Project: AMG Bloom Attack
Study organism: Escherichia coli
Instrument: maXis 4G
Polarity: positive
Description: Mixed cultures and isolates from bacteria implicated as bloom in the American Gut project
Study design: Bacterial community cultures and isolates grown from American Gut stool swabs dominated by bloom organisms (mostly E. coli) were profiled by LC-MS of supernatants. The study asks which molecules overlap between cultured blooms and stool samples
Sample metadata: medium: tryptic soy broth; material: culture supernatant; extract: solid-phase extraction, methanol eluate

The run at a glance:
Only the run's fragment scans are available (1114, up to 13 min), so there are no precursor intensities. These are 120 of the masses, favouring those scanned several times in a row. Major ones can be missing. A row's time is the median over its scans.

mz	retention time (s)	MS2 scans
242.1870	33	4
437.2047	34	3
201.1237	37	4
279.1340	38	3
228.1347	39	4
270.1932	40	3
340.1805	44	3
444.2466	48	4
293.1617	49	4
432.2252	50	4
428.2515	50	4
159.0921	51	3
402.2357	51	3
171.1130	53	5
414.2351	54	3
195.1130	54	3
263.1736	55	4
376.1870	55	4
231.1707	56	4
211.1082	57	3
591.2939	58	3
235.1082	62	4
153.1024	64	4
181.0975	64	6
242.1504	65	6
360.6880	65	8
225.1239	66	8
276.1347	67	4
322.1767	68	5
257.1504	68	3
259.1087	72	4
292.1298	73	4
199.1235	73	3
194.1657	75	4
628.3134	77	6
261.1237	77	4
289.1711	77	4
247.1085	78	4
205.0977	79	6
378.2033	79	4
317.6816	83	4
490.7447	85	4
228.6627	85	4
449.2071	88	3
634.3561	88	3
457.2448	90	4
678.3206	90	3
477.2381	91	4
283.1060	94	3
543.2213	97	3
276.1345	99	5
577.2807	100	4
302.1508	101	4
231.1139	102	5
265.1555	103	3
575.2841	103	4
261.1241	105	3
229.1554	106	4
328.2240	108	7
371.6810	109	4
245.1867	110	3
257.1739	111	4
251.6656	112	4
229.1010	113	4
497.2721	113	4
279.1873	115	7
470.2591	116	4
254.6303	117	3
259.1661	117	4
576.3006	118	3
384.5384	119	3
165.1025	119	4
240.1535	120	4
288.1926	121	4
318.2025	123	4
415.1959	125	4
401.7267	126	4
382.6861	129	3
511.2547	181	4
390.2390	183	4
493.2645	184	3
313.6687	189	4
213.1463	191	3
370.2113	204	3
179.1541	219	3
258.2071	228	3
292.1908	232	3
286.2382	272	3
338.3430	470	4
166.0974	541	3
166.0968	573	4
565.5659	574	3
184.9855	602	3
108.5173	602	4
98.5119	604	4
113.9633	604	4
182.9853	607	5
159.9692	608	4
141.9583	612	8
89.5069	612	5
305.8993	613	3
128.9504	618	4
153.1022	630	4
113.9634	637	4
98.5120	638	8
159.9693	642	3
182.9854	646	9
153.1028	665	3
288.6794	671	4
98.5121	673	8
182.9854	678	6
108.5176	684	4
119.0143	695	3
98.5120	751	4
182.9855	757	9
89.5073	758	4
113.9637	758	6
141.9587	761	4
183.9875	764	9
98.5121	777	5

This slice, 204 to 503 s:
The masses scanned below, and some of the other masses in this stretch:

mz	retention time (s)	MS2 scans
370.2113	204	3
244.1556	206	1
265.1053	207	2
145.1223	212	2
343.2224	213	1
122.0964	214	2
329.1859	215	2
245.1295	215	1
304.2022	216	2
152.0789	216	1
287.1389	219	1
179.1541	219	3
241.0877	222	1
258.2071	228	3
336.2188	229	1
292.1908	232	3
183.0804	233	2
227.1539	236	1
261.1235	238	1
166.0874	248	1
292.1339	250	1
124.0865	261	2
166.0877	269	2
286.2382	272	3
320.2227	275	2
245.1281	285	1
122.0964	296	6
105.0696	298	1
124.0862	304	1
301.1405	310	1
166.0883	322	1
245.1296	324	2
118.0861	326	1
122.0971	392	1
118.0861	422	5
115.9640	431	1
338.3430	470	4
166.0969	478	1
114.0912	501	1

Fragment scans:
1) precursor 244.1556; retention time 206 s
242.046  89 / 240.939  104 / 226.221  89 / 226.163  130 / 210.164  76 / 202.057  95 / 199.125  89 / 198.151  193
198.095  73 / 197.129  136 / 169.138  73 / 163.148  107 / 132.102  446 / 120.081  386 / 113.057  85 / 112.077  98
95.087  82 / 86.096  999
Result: Neutral losses: CH2O2 to 198.151. Fragments: 198.151 C11H20NO2+, 132.102 C6H14NO2+, 120.081 C8H10N+, 112.077 C6H10NO+, 95.087 C7H11+, 86.096 C5H12N+. Ion formula probably C12H22NO4+. (p = 0.84) Class: Carboxylic acids and derivatives.

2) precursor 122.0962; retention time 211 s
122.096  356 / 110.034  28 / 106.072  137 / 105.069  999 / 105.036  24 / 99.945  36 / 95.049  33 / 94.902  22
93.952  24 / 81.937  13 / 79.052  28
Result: Neutral losses: NH3 to 105.069. Composition C8H12N+; not identified further. This scan alone may not settle the call. (p = 0.97)

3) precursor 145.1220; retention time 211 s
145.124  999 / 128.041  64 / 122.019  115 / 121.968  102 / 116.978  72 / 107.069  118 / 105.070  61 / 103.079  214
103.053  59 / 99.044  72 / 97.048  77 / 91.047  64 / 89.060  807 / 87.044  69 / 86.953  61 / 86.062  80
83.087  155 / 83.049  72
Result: Neutral losses: C4H8 to 89.060. Assigned ions: 87.044 C4H7O2+, 83.087 C6H11+, 83.049 C5H7O+. Likely formula C8H16O2 ([M+H]+, ion C8H17O2+). (p = 0.89).
Candidates for C8H16O2 [M+H]+, with the chance of each:
  octanoate, CCCCCCCC(=O)O: 0.38
  Methyl heptanoate, CCCCCCC(=O)OC: 0.09
  Isobutyl butyrate, CCCC(=O)OCC(C)C: 0.08
  not listed: 0.45

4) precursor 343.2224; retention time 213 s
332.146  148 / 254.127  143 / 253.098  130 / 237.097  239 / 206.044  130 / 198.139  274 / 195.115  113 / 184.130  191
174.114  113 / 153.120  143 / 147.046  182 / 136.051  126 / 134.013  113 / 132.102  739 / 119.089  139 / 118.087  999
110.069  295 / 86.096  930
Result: Ion formula probably C17H31N2O5+. This scan alone may not settle the call. (p = 0.85)

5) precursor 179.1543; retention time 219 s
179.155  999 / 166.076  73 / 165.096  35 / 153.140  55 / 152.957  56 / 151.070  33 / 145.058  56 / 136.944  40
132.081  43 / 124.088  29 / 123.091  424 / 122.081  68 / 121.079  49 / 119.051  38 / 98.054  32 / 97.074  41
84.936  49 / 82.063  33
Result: Neutral losses: C4H8 to 123.091. Assigned ions: 153.140 C9H17N2+, 123.091 C7H11N2+. Likely formula C11H18N2 ([M+H]+, ion C11H19N2+). (p = 0.81).
Candidates for C11H18N2 [M+H]+, with the chance of each:
  Cc1cnc(C)c(CCC(C)C)n1: 0.17
  2,3-dimethyl-5-(2-methylbutyl)pyrazine, CCC(C)Cc1cnc(C)c(C)n1: 0.07
  2,5-Dimethyl-3-(2-methylbutyl)pyrazine, CCC(C)Cc1nc(C)cnc1C: 0.06
  not listed: 0.70

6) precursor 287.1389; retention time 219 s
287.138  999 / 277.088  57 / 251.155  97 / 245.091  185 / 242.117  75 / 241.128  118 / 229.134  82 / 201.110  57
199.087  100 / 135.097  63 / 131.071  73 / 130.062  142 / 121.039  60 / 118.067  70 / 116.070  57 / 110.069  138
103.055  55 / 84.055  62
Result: Neutral losses: C3H6 to 245.091, CH3NO to 242.117. Assigned product ions: 245.091 C13H13N2O3+, 242.117 C15H16NO2+, 229.134 C14H17N2O+, 199.087 C12H11N2O+. Likely formula C16H18N2O3 ([M+H]+, ion C16H19N2O3+).

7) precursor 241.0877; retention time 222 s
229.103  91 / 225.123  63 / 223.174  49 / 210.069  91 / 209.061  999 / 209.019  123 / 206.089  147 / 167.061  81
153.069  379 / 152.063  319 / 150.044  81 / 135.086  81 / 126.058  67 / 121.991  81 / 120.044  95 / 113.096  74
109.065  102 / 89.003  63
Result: Neutral losses: CH4O to 209.061. Likely Methyl 2-benzoylbenzoate, COC(=O)c1ccccc1C(=O)c1ccccc1 (C15H12O3, [M+H]+). (p = 0.72). Class: Benzene and substituted derivatives. This scan alone may not settle the call.
Candidates for C15H12O3 [M+H]+, with the chance of each:
  Methyl 2-benzoylbenzoate, COC(=O)c1ccccc1C(=O)c1ccccc1: 0.72
  not listed: 0.28

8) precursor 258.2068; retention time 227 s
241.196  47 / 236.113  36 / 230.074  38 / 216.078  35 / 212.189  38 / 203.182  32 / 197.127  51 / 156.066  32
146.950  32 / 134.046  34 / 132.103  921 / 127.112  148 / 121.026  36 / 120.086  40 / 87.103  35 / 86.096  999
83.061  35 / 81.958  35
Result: Likely formula C14H27NO3 ([M+H]+, ion C14H28NO3+). (p = 0.85). Class: Carboxylic acids and derivatives. This scan alone may not settle the call.
Candidates for C14H27NO3 [M+H]+, with the chance of each:
  Leu-C8:0, CCCCCCCC(=O)NC(CC(C)C)C(=O)O: 0.12
  not listed: 0.88

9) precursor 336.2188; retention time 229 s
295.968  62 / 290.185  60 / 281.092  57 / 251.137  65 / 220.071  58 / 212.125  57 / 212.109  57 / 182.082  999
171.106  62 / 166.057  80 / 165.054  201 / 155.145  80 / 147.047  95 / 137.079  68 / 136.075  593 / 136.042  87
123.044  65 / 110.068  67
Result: Assigned product ions: 182.082 C9H12NO3+, 136.075 C8H10NO+. Likely C10:0 N-Acyl Tyrosine, CCCCCCCCCC(=O)NC(Cc1ccc(O)cc1)C(=O)O or a close isomer (C19H29NO4, [M+H]+). (p = 0.75). Class: Carboxylic acids and derivatives.
Candidates for C19H29NO4 [M+H]+, with the chance of each:
  C10:0 N-Acyl Tyrosine, CCCCCCCCCC(=O)NC(Cc1ccc(O)cc1)C(=O)O: 0.43
  not listed: 0.57

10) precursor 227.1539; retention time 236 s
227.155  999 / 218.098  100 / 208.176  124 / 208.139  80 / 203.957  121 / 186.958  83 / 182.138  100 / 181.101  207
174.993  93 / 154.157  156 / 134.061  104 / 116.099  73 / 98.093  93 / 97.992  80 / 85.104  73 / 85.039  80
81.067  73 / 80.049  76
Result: Ion formula probably C15H19N2+. This scan alone may not settle the call.

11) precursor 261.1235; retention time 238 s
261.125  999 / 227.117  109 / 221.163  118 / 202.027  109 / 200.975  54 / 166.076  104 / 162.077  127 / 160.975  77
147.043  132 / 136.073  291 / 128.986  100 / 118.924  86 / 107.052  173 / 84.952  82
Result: Ion formula probably C14H17N2O3+.

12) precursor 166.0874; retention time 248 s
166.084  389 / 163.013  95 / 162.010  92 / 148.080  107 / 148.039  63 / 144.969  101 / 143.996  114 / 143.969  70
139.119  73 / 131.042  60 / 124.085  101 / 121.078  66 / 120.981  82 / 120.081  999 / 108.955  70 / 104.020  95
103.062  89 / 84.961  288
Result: Neutral losses: CH2O2 to 120.081. Likely formula C9H11NO2 ([M+H]+, ion C9H12NO2+). (p = 0.89)

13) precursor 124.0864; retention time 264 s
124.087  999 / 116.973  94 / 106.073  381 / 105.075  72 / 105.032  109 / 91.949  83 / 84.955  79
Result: Composition C6H10N3+; not identified further. This scan alone may not settle the call.

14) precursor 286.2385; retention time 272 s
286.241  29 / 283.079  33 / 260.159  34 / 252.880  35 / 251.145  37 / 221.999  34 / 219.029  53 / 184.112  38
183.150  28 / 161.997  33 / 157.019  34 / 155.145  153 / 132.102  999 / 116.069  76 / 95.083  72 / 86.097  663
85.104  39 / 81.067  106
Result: [M+H]+ of C16H31NO3; a weak lead is Leu-C10:0, CCCCCCCCCC(=O)NC(CC(C)C)C(=O)O or something close to it. This scan alone may not settle the call. (p = 0.54).
Candidates for C16H31NO3 [M+H]+, with the chance of each:
  Leu-C10:0, CCCCCCCCCC(=O)NC(CC(C)C)C(=O)O: 0.25
  2-(decanoylamino)hexanoic acid, CCCCCCCCCC(=O)NC(CCCC)C(=O)O: 0.13
  2-(decanoylamino)-3-methylpentanoic acid, CCCCCCCCCC(=O)NC(C(=O)O)C(C)CC (in silico): 0.04
  not listed: 0.58

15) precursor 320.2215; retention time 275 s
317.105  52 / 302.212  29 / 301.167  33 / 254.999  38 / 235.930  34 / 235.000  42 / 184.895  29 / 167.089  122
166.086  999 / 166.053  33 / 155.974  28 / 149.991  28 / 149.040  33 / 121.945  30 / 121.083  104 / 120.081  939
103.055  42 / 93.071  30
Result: [M+H]+ of C19H29NO3; a weak lead is Phe-C10:0, CCCCCCCCCC(=O)NC(Cc1ccccc1)C(=O)O or something close to it. This scan alone may not settle the call. (p = 0.54).
Candidates for C19H29NO3 [M+H]+, with the chance of each:
  Phe-C10:0, CCCCCCCCCC(=O)NC(Cc1ccccc1)C(=O)O: 0.19
  2-(3,7-dimethyloctanoylamino)-3-phenylpropanoic acid, CC(C)CCCC(C)CC(=O)NC(Cc1ccccc1)C(=O)O: 0.10
  not listed: 0.71

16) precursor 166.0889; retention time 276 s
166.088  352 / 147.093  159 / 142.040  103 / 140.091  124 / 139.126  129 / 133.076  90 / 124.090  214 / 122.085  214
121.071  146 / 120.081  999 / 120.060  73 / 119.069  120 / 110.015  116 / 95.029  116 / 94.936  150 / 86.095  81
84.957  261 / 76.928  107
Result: Small ions: 86.095 C5H12N+. No confident formula. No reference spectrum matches.

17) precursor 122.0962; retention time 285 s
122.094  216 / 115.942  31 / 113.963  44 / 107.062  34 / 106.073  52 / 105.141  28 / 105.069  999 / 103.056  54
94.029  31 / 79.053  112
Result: Neutral losses: NH3 to 105.069. Composition C8H12N+; not identified further. (p = 0.98) Class: Benzene and substituted derivatives. This scan alone may not settle the call.

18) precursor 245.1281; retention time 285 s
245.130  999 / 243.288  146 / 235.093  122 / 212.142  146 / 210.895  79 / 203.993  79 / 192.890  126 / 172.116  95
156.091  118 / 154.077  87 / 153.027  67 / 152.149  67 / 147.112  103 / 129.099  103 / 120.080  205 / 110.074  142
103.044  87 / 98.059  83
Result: Composition C14H17N2O2+; not identified further. This scan alone may not settle the call.

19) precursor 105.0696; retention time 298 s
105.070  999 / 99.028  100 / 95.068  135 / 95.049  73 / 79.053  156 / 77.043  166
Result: Composition C8H9+; not identified further.

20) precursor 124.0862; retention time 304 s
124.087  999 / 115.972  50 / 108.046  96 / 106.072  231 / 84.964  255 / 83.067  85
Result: Ion formula probably C6H10N3+. This scan alone may not settle the call.

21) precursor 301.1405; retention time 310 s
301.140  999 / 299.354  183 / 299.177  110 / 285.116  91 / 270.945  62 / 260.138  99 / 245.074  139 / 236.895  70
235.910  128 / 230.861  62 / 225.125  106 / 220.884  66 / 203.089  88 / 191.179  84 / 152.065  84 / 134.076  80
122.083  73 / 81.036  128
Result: Ion formula probably C16H22NaO4+. This scan alone may not settle the call.

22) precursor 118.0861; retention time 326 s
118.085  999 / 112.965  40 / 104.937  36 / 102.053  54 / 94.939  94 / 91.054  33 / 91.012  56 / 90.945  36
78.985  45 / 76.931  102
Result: Ion formula probably C5H12NO2+.

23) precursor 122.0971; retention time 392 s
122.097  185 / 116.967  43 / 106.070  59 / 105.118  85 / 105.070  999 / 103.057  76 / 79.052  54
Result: Neutral losses: NH3 to 105.070. Composition C8H12N+; not identified further. (p = 0.98) Class: Benzene and substituted derivatives. This scan alone may not settle the call.

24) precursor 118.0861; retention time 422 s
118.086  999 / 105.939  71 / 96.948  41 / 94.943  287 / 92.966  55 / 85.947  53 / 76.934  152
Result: Ion formula probably C5H12NO2+.

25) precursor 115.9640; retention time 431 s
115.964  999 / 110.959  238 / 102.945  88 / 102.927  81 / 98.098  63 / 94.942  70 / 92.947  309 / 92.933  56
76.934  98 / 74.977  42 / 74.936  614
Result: Reads as inorganic or metal-containing ion. (p = 0.80)

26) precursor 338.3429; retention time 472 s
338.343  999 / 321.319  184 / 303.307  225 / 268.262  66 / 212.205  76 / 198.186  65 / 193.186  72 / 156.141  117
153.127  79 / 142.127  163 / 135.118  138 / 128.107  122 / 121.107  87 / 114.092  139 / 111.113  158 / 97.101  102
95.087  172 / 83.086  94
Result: Neutral losses: NH3 to 321.319, H2O + NH3 to 303.307. Assigned ions: 321.319 C22H41O+, 303.307 C22H39+, 114.092 C6H12NO+, 95.087 C7H11+. A weak lead: FA 22:1 amide, C22H43NO, [M+H]+. (p = 0.58)

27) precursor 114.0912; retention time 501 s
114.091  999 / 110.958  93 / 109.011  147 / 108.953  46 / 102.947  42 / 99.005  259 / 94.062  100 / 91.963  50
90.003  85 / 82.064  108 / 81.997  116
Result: Neutral losses: CH4O to 82.064. Likely formula C6H11NO ([M+H]+, ion C6H12NO+).

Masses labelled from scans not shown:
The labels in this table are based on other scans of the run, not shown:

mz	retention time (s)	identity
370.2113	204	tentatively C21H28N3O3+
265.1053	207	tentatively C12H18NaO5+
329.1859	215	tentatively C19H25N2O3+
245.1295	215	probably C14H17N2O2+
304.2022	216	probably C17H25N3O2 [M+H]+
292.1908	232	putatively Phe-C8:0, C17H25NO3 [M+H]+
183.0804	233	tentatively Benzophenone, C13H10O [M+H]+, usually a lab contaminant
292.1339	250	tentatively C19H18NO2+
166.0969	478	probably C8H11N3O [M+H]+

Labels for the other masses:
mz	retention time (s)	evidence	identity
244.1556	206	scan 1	tentatively C12H22NO4+
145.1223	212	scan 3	probably C8H16O2 [M+H]+
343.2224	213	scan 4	tentatively C17H31N2O5+
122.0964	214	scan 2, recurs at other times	probably C8H12N+ (perhaps background, or a peak's tail)
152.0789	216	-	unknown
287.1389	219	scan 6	probably C16H18N2O3 [M+H]+
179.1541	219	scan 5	probably C11H18N2 [M+H]+
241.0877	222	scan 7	likely Methyl 2-benzoylbenzoate, C15H12O3 [M+H]+, usually a lab contaminant
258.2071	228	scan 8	probably C14H27NO3 [M+H]+
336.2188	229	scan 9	likely C10:0 N-Acyl Tyrosine or an isomer, C19H29NO4 [M+H]+
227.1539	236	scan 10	tentatively C15H19N2+
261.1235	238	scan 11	tentatively C14H17N2O3+
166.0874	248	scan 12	probably C9H11NO2 [M+H]+
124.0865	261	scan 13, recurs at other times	probably C6H10N3+ (perhaps background, or a peak's tail)
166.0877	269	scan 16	unknown
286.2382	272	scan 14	tentatively Leu-C10:0 or an isomer, C16H31NO3 [M+H]+
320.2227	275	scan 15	tentatively Phe-C10:0 or an isomer, C19H29NO3 [M+H]+
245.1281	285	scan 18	probably C14H17N2O2+
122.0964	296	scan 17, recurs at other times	probably C8H12N+ (perhaps background, or a peak's tail)
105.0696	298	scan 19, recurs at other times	probably C8H9+ (perhaps background, or a peak's tail)
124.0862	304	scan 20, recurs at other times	tentatively C6H10N3+ (perhaps background, or a peak's tail)
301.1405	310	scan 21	tentatively C16H22NaO4+
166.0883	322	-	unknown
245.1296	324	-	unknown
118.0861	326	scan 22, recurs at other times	tentatively C5H12NO2+ (perhaps background, or a peak's tail)
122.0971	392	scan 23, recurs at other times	probably C8H12N+ (perhaps background, or a peak's tail)
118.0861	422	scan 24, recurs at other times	tentatively C5H12NO2+ (perhaps background, or a peak's tail)
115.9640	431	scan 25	probably an inorganic or metal-containing ion
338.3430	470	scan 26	tentatively FA 22:1 amide, C22H43NO [M+H]+, usually a lab contaminant
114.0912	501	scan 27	probably C6H11NO [M+H]+